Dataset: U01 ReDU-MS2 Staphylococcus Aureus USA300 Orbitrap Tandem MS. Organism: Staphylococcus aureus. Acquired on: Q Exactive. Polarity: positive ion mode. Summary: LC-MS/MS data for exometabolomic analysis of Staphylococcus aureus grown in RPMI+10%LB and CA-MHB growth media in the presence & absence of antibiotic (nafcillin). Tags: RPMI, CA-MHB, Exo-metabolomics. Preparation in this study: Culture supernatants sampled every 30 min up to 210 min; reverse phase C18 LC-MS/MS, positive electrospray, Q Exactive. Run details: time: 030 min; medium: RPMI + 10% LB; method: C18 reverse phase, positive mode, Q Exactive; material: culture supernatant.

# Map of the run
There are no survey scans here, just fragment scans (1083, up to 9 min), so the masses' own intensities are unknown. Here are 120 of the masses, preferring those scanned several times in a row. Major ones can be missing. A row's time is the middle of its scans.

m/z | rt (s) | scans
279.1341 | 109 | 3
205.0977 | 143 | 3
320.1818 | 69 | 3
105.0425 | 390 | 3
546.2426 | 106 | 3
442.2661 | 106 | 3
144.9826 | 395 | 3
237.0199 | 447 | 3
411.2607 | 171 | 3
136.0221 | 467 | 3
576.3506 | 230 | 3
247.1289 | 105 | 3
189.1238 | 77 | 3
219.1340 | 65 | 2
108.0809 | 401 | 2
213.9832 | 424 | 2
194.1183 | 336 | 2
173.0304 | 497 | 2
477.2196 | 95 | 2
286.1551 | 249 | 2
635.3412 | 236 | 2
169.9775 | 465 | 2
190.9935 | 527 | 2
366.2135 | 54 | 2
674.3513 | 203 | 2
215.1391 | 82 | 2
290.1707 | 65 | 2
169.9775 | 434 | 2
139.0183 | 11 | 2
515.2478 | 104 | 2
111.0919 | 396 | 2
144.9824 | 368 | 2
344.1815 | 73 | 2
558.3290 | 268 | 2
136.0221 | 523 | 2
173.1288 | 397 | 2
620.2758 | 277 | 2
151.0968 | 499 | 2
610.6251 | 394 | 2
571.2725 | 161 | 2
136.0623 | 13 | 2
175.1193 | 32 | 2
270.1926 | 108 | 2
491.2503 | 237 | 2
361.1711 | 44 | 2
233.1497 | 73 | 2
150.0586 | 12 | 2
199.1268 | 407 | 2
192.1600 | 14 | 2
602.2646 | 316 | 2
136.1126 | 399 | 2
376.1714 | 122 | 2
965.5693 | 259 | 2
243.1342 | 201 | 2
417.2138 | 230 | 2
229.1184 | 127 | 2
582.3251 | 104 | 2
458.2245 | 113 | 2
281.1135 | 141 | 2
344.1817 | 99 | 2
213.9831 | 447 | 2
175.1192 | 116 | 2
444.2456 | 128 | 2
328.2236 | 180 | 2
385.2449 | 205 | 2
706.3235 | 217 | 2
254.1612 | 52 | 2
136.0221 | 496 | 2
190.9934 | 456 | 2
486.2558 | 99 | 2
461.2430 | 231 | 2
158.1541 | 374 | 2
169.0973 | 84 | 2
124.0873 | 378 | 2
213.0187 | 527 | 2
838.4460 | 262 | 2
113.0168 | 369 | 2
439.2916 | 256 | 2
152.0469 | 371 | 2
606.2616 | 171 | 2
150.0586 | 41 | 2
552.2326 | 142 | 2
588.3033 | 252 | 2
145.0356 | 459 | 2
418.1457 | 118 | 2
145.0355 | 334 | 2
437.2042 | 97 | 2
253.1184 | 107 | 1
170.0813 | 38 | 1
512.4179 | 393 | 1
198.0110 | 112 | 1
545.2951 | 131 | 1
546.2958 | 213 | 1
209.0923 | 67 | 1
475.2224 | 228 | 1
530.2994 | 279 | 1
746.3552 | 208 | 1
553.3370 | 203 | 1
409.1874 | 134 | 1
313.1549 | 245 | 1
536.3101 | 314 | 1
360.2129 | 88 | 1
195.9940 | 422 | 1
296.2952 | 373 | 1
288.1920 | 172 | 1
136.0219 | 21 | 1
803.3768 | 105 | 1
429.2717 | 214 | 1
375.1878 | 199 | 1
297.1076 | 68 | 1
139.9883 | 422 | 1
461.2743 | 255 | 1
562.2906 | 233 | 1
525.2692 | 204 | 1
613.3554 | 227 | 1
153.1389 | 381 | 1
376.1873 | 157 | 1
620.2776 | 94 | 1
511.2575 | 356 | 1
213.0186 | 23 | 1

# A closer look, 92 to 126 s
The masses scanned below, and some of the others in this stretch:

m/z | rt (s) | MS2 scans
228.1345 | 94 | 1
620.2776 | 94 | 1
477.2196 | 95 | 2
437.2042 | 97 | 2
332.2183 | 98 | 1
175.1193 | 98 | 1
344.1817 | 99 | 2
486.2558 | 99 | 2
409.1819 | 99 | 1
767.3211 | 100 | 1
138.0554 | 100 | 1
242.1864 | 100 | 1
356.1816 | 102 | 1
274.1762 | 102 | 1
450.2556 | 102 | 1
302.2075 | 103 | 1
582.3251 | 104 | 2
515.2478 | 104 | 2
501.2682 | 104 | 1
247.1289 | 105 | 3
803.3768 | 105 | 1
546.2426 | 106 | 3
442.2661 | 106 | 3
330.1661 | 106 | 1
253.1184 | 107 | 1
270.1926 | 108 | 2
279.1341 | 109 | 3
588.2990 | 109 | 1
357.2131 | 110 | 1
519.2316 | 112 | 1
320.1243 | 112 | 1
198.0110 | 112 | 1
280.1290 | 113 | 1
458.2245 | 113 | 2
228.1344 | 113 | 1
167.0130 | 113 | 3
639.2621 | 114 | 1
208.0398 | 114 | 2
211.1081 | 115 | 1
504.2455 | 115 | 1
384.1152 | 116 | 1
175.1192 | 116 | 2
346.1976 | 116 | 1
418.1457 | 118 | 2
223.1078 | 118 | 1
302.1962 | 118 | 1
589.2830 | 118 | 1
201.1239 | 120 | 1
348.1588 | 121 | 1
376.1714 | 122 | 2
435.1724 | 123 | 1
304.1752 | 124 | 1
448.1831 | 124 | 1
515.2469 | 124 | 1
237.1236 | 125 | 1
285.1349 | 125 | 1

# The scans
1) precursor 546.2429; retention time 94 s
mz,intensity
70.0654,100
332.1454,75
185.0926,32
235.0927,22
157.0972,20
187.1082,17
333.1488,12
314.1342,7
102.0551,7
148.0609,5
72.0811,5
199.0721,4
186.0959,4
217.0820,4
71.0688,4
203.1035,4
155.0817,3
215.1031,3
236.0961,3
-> C22H36N5O11+; most likely C22H35N5O11 as [M+H]+. No structure assigned. Class: Polypeptides.
Peak formulas, by exact mass: 70.0654: C4H8N+; 72.0811: C4H10N+; 102.0551: C4H8NO2+; 148.0609: C5H10NO4+; 157.0972: C7H13N2O2+; 185.0926: C8H13N2O3+; 187.1082: C8H15N2O3+; 199.0721: C8H11N2O4+; 235.0927: C8H15N2O6+; 314.1342: C13H20N3O6+; 332.1454: C13H22N3O7+
Chance of each structure for C22H35N5O11 [M+H]+: 22% CC(C)C(NC(=O)C(N)CC(=O)O)C(=O)N1CCCC1C(=O)NC(CO)C(=O)NC(CCC(=O)O)C(=O)O (in silico); 78% other

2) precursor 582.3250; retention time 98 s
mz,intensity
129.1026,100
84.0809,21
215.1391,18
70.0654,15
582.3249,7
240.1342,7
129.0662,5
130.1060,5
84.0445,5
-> The ion is C26H44N7O8+. Class: Polypeptides.
Peak formulas, by exact mass: 70.0654: C4H8N+; 84.0445: C4H6NO+; 84.0809: C5H10N+; 129.0662: C5H9N2O2+; 129.1026: C6H13N2O+; 215.1391: C10H19N2O3+; 240.1342: C11H18N3O3+; 582.3249: C26H44N7O8+ precursor

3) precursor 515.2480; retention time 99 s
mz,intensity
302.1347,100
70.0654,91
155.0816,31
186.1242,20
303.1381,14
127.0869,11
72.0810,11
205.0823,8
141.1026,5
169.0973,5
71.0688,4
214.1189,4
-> C21H35N6O9+; most likely C21H34N6O9 as [M+H]+. No structure assigned. Class: Carboxylic acids and derivatives.
Peak formulas, by exact mass: 70.0654: C4H8N+; 72.0810: C4H10N+; 127.0869: C6H11N2O+; 141.1026: C7H13N2O+; 155.0816: C7H11N2O2+; 169.0973: C8H13N2O2+; 186.1242: C8H16N3O2+; 205.0823: C7H13N2O5+; 302.1347: C12H20N3O6+
Chance of each structure for C21H34N6O9 [M+H]+: 21% CC(C)C(NC(=O)C(N)CC(N)=O)C(=O)N1CCCC1C(=O)NCC(=O)NC(CCC(=O)O)C(=O)O (in silico); 79% other

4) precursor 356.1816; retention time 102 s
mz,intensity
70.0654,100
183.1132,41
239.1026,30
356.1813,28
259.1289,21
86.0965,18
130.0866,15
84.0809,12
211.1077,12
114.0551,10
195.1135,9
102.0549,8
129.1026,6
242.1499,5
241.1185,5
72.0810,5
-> C16H26N3O6+; most likely C16H25N3O6 as [M+H]+. No structure assigned.
Peak formulas, by exact mass: 70.0654: C4H8N+; 72.0810: C4H10N+; 84.0809: C5H10N+; 86.0965: C5H12N+; 102.0549: C4H8NO2+; 114.0551: C5H8NO2+; 129.1026: C6H13N2O+; 130.0866: C6H12NO2+; 183.1132: C9H15N2O2+; 195.1135: C10H15N2O2+; 211.1077: C10H15N2O3+; 239.1026: C11H15N2O4+; 241.1185: C11H17N2O4+; 242.1499: C11H20N3O3+; 259.1289: C11H19N2O5+; 356.1813: C16H26N3O6+ precursor

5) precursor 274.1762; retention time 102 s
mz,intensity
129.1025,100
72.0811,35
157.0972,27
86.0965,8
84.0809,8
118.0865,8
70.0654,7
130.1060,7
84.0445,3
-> C12H24N3O4+; most likely C12H23N3O4 as [M+H]+. No structure assigned.
Peak formulas, by exact mass: 70.0654: C4H8N+; 72.0811: C4H10N+; 84.0809: C5H10N+; 86.0965: C5H12N+; 118.0865: C5H12NO2+; 129.1025: C6H13N2O+; 157.0972: C7H13N2O2+
Chance of each structure for C12H23N3O4 [M+H]+: 45% Gly-Val-Val, CC(C)C(NC(=O)C(NC(=O)CN)C(C)C)C(=O)O; 5% Val-Gly-Val, CC(C)C(N)C(=O)NCC(=O)NC(C(=O)O)C(C)C; 50% other

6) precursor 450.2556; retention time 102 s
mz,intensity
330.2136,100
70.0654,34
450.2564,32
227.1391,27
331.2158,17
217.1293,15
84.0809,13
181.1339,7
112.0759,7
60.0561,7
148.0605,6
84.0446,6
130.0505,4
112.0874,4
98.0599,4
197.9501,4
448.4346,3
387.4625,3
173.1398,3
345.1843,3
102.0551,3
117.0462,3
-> Fragments with one fitting formula: 112.0759 C6H10NO+, 84.0809 C5H10N+, 84.0446 C4H6NO+, 70.0654 C4H8N+.

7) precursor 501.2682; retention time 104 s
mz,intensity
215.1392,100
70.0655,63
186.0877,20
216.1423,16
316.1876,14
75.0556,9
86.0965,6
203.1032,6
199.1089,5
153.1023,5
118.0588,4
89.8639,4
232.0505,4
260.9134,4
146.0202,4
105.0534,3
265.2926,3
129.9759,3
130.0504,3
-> C21H37N6O8+; most likely C21H36N6O8 as [M+H]+. No structure assigned. Class: Carboxylic acids and derivatives.
Peak formulas, by exact mass: 70.0655: C4H8N+; 75.0556: C2H7N2O+; 86.0965: C5H12N+; 153.1023: C8H13N2O+; 186.0877: C7H12N3O3+; 199.1089: C9H15N2O3+; 203.1032: C8H15N2O4+; 215.1392: C10H19N2O3+; 316.1876: C14H26N3O5+
Chance of each structure for C21H36N6O8 [M+H]+: 20% CC(C)C(NC(=O)C1CCCN1C(=O)C(NC(=O)C(CCC(N)=O)NC(=O)CN)C(C)O)C(=O)O (in silico); 80% other

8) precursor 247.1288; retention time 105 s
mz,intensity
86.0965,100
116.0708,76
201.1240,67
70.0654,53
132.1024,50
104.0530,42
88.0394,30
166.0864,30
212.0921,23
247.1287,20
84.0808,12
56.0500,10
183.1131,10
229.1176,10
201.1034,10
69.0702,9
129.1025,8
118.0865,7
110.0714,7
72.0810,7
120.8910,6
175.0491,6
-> C10H19N2O5+; most likely C10H18N2O5 as [M+H]+. No structure assigned. Class: Carboxylic acids and derivatives.
Peak formulas, by exact mass: 56.0500: C3H6N+; 69.0702: C5H9+; 70.0654: C4H8N+; 72.0810: C4H10N+; 84.0808: C5H10N+; 86.0965: C5H12N+; 88.0394: C3H6NO2+; 116.0708: C5H10NO2+; 118.0865: C5H12NO2+; 129.1025: C6H13N2O+; 132.1024: C6H14NO2+; 166.0864: C9H12NO2+; 183.1131: C9H15N2O2+; 201.1240: C9H17N2O3+; 212.0921: C10H14NO4+; 247.1287: C10H19N2O5+ precursor

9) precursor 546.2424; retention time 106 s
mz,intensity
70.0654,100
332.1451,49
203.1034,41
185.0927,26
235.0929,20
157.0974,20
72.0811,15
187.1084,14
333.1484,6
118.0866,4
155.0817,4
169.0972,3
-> C22H36N5O11+; most likely C22H35N5O11 as [M+H]+. No structure assigned. A better scan would help confirm this.
Peak formulas, by exact mass: 70.0654: C4H8N+; 72.0811: C4H10N+; 118.0866: C5H12NO2+; 157.0974: C7H13N2O2+; 185.0927: C8H13N2O3+; 187.1084: C8H15N2O3+; 203.1034: C8H15N2O4+; 235.0929: C8H15N2O6+; 332.1451: C13H22N3O7+

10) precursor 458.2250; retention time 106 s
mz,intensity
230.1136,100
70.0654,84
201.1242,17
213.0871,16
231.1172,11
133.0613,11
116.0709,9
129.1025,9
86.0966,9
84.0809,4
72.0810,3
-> The ion is C19H32N5O8+. Class: Polypeptides.
Peak formulas, by exact mass: 70.0654: C4H8N+; 86.0966: C5H12N+; 116.0709: C5H10NO2+; 129.1025: C6H13N2O+; 133.0613: C4H9N2O3+; 201.1242: C9H17N2O3+; 213.0871: C9H13N2O4+; 230.1136: C9H16N3O4+

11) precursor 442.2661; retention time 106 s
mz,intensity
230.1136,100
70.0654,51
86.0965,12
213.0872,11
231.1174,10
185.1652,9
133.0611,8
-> C20H36N5O6+; most likely C20H35N5O6 as [M+H]+. No structure assigned.
Peak formulas, by exact mass: 70.0654: C4H8N+; 86.0965: C5H12N+; 133.0611: C4H9N2O3+; 185.1652: C10H21N2O+; 213.0872: C9H13N2O4+; 230.1136: C9H16N3O4+
Chance of each structure for C20H35N5O6 [M+H]+: 7% CC(C)CC(N)C(=O)NC(C(=O)N1CCCC1C(=O)NC(CC(N)=O)C(=O)O)C(C)C (in silico); 4% CCC(C)C(N)C(=O)NC(C(=O)N1CCCC1C(=O)NC(CC(N)=O)C(=O)O)C(C)C (in silico); 89% other

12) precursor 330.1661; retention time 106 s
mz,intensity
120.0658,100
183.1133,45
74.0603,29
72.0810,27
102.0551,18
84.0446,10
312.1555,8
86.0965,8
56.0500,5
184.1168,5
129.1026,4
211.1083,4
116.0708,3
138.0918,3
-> The ion is C14H24N3O6+.
Peak formulas, by exact mass: 56.0500: C3H6N+; 72.0810: C4H10N+; 74.0603: C3H8NO+; 84.0446: C4H6NO+; 86.0965: C5H12N+; 102.0551: C4H8NO2+; 120.0658: C4H10NO3+; 183.1133: C9H15N2O2+; 312.1555: C14H22N3O5+

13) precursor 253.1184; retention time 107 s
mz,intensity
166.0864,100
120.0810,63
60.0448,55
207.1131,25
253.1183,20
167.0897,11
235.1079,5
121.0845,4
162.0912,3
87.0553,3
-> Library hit: Ser-phe; C12H16N2O4; [M+H]+; NC(CO)C(=O)NC(Cc1ccccc1)C(=O)O. Class: Organic acids and derivatives / Carboxylic acids and derivatives.
Peak formulas, by exact mass: 60.0448: C2H6NO+; 87.0553: C3H7N2O+; 120.0810: C8H10N+ phenylalanine immonium; 162.0912: C10H12NO+; 166.0864: C9H12NO2+ (piece *NC(Cc1ccccc1)C(=O)O); 207.1131: C11H15N2O2+; 235.1079: C12H15N2O3+; 253.1183: C12H17N2O4+ precursor

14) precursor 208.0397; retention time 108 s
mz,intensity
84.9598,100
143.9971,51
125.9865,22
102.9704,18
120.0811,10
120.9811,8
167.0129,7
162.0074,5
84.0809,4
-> Probably not a sample metabolite as such: calcium adduct ion, CaC7H10N3O2+.

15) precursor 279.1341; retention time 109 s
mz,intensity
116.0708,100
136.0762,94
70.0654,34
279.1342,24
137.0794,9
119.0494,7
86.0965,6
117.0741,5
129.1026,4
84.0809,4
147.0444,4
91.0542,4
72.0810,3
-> Putatively tyrosyl-proline (C14H18N2O4, [M+H]+): NC(Cc1ccc(O)cc1)C(=O)N1CCCC1C(=O)O. Compound class: Carboxylic acids and derivatives.
Peak formulas, by exact mass: 70.0654: C4H8N+ pyrrolinium (proline/pyrrolidine immonium); 72.0810: C4H10N+; 84.0809: C5H10N+; 86.0965: C5H12N+; 91.0542: C7H7+ benzyl/tropylium; 116.0708: C5H10NO2+ (piece *N1CCCC1C(=O)O); 119.0494: C8H7O+; 136.0762: C8H10NO+ tyrosine immonium; 147.0444: C9H7O2+; 279.1342: C14H19N2O4+ precursor

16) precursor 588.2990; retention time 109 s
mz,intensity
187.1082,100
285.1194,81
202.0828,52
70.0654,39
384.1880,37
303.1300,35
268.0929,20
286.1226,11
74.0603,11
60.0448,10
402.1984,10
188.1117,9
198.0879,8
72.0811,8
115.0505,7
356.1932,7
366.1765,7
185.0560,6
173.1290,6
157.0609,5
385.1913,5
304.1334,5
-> C24H42N7O10+; most likely C24H41N7O10 as [M+H]+. No structure assigned. Class: Carboxylic acids and derivatives.
Peak formulas, by exact mass: 60.0448: C2H6NO+; 70.0654: C4H8N+; 72.0811: C4H10N+; 74.0603: C3H8NO+; 115.0505: C4H7N2O2+; 157.0609: C6H9N2O3+; 173.1290: C8H17N2O2+; 185.0560: C7H9N2O4+; 187.1082: C8H15N2O3+; 198.0879: C8H12N3O3+; 202.0828: C7H12N3O4+; 268.0929: C11H14N3O5+; 402.1984: C16H28N5O7+

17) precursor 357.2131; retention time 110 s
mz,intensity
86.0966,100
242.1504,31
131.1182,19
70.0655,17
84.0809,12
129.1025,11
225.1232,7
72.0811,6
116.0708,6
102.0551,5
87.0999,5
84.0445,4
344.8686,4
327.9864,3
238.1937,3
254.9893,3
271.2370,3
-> C16H29N4O5+; most likely C16H28N4O5 as [M+H]+. No structure assigned.
Peak formulas, by exact mass: 70.0655: C4H8N+; 72.0811: C4H10N+; 84.0809: C5H10N+; 86.0966: C5H12N+; 102.0551: C4H8NO2+; 116.0708: C5H10NO2+; 129.1025: C6H13N2O+; 131.1182: C6H15N2O+; 225.1232: C11H17N2O3+; 242.1504: C11H20N3O3+
Chance of each structure for C16H28N4O5 [M+H]+: 29% Ile-Gln-Pro, CCC(C)C(N)C(=O)NC(CCC(N)=O)C(=O)N1CCCC1C(=O)O; 6% Leu-Gln-Pro, CC(C)CC(N)C(=O)NC(CCC(N)=O)C(=O)N1CCCC1C(=O)O; 65% other

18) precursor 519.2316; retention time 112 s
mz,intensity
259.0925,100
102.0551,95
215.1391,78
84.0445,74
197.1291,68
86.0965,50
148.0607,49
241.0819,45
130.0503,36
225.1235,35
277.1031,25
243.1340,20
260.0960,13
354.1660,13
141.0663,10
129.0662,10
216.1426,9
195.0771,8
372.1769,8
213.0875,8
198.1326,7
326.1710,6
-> C21H35N4O11+; most likely C21H34N4O11 as [M+H]+. No structure assigned. Class: Polypeptides.
Peak formulas, by exact mass: 84.0445: C4H6NO+; 86.0965: C5H12N+; 102.0551: C4H8NO2+; 129.0662: C5H9N2O2+; 130.0503: C5H8NO3+; 141.0663: C6H9N2O2+; 148.0607: C5H10NO4+; 195.0771: C9H11N2O3+; 197.1291: C10H17N2O2+; 213.0875: C9H13N2O4+; 215.1391: C10H19N2O3+; 225.1235: C11H17N2O3+; 241.0819: C10H13N2O5+; 243.1340: C11H19N2O4+; 259.0925: C10H15N2O6+; 277.1031: C10H17N2O7+; 326.1710: C15H24N3O5+; 354.1660: C16H24N3O6+; 372.1769: C16H26N3O7+
Chance of each structure for C21H34N4O11 [M+H]+: 15% CC(C)CC(NC(=O)C(N)CCC(=O)O)C(=O)NC(CCC(=O)O)C(=O)NC(CCC(=O)O)C(=O)O (in silico); 85% other

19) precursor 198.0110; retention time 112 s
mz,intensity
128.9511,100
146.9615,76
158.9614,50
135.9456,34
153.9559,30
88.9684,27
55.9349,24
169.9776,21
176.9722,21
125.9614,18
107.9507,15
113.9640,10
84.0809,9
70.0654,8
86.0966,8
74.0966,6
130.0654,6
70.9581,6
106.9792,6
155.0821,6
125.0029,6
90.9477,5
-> Likely inorganic or metal-containing ion.

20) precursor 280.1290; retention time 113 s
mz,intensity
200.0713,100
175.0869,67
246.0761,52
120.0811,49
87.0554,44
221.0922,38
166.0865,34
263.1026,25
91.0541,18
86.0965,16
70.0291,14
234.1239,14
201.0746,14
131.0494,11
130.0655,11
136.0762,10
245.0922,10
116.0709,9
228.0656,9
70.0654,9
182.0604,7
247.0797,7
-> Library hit: asparaginyl-phenylalanine; C13H17N3O4; [M+H]+; O=C(N)CC(N)C(=O)NC(Cc1ccccc1)C(=O)O. Class: Organic acids and derivatives > Carboxylic acids and derivatives.
Peak formulas, by exact mass: 70.0291: C3H4NO+; 70.0654: C4H8N+; 86.0965: C5H12N+; 87.0554: C3H7N2O+; 91.0541: C7H7+ benzyl/tropylium; 120.0811: C8H10N+ phenylalanine immonium; 130.0655: C9H8N+; 131.0494: C9H7O+; 166.0865: C9H12NO2+ (piece *NC(Cc1ccccc1)C(=O)O); 175.0869: C10H11N2O+; 182.0604: C12H8NO+; 200.0713: C12H10NO2+; 221.0922: C11H13N2O3+ (piece *C(N)C(=O)NC(Cc1ccccc1)C(=O)O); 234.1239: C12H16N3O2+; 245.0922: C13H13N2O3+; 263.1026: C13H15N2O4+

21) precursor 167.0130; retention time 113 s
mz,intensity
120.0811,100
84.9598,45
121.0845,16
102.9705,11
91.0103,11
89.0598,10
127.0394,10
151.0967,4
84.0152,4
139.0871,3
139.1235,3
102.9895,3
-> Unknown.

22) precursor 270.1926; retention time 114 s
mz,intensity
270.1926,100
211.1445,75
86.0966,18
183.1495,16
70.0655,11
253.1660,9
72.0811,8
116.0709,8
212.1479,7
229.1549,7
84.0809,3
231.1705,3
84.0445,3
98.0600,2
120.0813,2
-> [M+H]+ of C12H23N5O2; a weak lead is cyclo(L-Leu-Arg), CC(C)CC1NC(=O)C(CCCNC(=N)N)NC1=O or something close to it. Class: Carboxylic acids and derivatives.
Peak formulas, by exact mass: 70.0655: C4H8N+; 72.0811: C4H10N+; 84.0809: C5H10N+; 86.0966: C5H12N+; 116.0709: C5H10NO2+; 183.1495: C10H19N2O+; 211.1445: C11H19N2O2+; 253.1660: C12H21N4O2+; 270.1926: C12H24N5O2+ precursor
Chance of each structure for C12H23N5O2 [M+H]+: 36% cyclo(L-Leu-Arg), CC(C)CC1NC(=O)C(CCCNC(=N)N)NC1=O; 8% CCC(C)C1NC(=O)C(CCCNC(=N)N)NC1=O (in silico); 56% other

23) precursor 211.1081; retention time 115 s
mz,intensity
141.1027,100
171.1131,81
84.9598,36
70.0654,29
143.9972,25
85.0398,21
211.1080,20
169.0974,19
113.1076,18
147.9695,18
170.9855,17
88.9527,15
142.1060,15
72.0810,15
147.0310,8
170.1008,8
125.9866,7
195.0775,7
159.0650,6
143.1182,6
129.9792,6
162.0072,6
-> The ion is C10H15N2O3+. This ion alone may not settle the call.
Peak formulas, by exact mass: 70.0654: C4H8N+; 72.0810: C4H10N+; 85.0398: C3H5N2O+; 113.1076: C6H13N2+; 141.1027: C7H13N2O+; 169.0974: C8H13N2O2+; 195.0775: C9H11N2O3+; 211.1080: C10H15N2O3+ precursor

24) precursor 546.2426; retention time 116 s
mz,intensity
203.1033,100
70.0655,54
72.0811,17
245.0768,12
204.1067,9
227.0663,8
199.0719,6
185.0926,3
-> The ion is C22H36N5O11+. Class: Polypeptides.
Peak formulas, by exact mass: 70.0655: C4H8N+; 72.0811: C4H10N+; 199.0719: C8H11N2O4+; 203.1033: C8H15N2O4+; 227.0663: C9H11N2O5+; 245.0768: C9H13N2O6+

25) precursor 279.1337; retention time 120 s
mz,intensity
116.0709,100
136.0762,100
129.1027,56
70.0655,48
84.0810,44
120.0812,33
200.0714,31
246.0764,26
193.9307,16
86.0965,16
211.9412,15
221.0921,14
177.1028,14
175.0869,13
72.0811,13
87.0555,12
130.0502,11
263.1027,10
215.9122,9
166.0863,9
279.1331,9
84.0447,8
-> [M+H]+ of C14H18N2O4; a weak lead is tyrosyl-proline, NC(Cc1ccc(O)cc1)C(=O)N1CCCC1C(=O)O or something close to it. Class: Carboxylic acids and derivatives.
Peak formulas, by exact mass: 70.0655: C4H8N+; 72.0811: C4H10N+; 84.0447: C4H6NO+; 84.0810: C5H10N+; 86.0965: C5H12N+; 87.0555: C3H7N2O+; 116.0709: C5H10NO2+; 120.0812: C8H10N+; 129.1027: C6H13N2O+; 130.0502: C5H8NO3+; 136.0762: C8H10NO+; 166.0863: C9H12NO2+; 175.0869: C10H11N2O+; 177.1028: C10H13N2O+; 200.0714: C12H10NO2+; 221.0921: C11H13N2O3+; 263.1027: C13H15N2O4+; 279.1331: C14H19N2O4+ precursor
Chance of each structure for C14H18N2O4 [M+H]+: 22% tyrosyl-proline, NC(Cc1ccc(O)cc1)C(=O)N1CCCC1C(=O)O; 78% other

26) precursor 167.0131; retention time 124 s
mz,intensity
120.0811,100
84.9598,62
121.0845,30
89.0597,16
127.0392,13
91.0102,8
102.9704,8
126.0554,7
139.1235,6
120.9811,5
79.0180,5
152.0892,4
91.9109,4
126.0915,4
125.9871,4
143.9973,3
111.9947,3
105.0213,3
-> Unassigned.

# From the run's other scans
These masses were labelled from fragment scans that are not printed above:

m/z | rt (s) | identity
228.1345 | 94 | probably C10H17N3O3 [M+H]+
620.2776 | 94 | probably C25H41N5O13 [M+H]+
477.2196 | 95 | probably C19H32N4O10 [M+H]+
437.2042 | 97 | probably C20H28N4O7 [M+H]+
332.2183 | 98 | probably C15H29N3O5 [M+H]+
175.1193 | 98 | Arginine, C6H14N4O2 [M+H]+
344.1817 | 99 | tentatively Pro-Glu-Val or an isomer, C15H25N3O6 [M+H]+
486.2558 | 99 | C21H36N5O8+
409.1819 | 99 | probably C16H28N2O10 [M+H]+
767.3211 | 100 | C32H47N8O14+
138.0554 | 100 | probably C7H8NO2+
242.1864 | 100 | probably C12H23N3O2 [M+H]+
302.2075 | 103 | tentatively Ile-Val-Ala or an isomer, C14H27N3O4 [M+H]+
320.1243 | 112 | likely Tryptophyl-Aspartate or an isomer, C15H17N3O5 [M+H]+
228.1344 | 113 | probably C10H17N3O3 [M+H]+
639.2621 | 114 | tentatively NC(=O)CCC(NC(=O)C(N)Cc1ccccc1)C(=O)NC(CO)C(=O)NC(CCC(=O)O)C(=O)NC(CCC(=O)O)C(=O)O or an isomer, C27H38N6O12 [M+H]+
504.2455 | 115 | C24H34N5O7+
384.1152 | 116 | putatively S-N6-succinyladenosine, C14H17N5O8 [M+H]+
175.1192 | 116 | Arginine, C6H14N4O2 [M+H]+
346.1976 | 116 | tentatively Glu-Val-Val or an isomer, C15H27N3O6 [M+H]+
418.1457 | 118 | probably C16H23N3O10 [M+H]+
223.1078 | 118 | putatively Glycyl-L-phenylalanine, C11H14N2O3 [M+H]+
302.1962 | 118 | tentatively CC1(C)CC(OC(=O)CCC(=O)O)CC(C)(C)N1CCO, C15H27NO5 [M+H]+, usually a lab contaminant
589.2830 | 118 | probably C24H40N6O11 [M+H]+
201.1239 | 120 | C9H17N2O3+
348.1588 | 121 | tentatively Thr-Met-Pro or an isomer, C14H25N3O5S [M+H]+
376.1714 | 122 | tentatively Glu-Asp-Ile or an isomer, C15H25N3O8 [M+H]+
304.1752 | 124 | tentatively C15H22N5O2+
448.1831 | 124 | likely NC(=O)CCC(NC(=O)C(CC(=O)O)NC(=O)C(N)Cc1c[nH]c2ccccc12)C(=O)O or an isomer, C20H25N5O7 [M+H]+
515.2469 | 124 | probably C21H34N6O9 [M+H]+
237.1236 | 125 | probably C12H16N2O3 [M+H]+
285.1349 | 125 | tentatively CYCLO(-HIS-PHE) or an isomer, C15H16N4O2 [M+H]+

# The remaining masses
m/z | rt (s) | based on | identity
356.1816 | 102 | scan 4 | probably C16H25N3O6 [M+H]+
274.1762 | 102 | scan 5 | probably C12H23N3O4 [M+H]+
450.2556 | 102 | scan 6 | unassigned
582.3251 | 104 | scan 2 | C26H44N7O8+
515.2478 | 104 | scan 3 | probably C21H34N6O9 [M+H]+
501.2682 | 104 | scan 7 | probably C21H36N6O8 [M+H]+
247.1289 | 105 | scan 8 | probably C10H18N2O5 [M+H]+
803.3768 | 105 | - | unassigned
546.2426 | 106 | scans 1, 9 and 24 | probably C22H35N5O11 [M+H]+
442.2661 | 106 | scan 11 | probably C20H35N5O6 [M+H]+
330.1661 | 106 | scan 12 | C14H24N3O6+
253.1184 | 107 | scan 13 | putatively Ser-phe, C12H16N2O4 [M+H]+
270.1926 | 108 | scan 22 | tentatively cyclo(L-Leu-Arg) or an isomer, C12H23N5O2 [M+H]+
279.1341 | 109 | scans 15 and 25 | putatively tyrosyl-proline, C14H18N2O4 [M+H]+
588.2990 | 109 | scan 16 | probably C24H41N7O10 [M+H]+
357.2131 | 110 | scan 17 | probably C16H28N4O5 [M+H]+
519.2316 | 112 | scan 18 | probably C21H34N4O11 [M+H]+
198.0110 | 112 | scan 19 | probably an inorganic or metal-containing ion
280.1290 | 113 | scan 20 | putatively asparaginyl-phenylalanine, C13H17N3O4 [M+H]+
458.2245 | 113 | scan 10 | C19H32N5O8+
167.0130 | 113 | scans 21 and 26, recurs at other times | unassigned (perhaps background, or a peak's tail)
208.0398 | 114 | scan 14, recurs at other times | probably a calcium adduct ion (perhaps background, or a peak's tail)
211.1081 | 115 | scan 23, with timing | probably [M+H-NH3]+ of the molecule that gives 228.1344 (C10H17N3O3)
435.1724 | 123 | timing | probably [M+NH4]+ of the molecule that gives 418.1457 (C16H23N3O10)

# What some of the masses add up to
- At 113 s, 2 masses probably come from one molecule, C10H17N3O3: 228.1344 [M+H]+ and 211.1081 [M+H-NH3]+.
- At 118 s, 2 masses probably come from one molecule, C16H23N3O10: 418.1457 [M+H]+ and 435.1724 [M+NH4]+.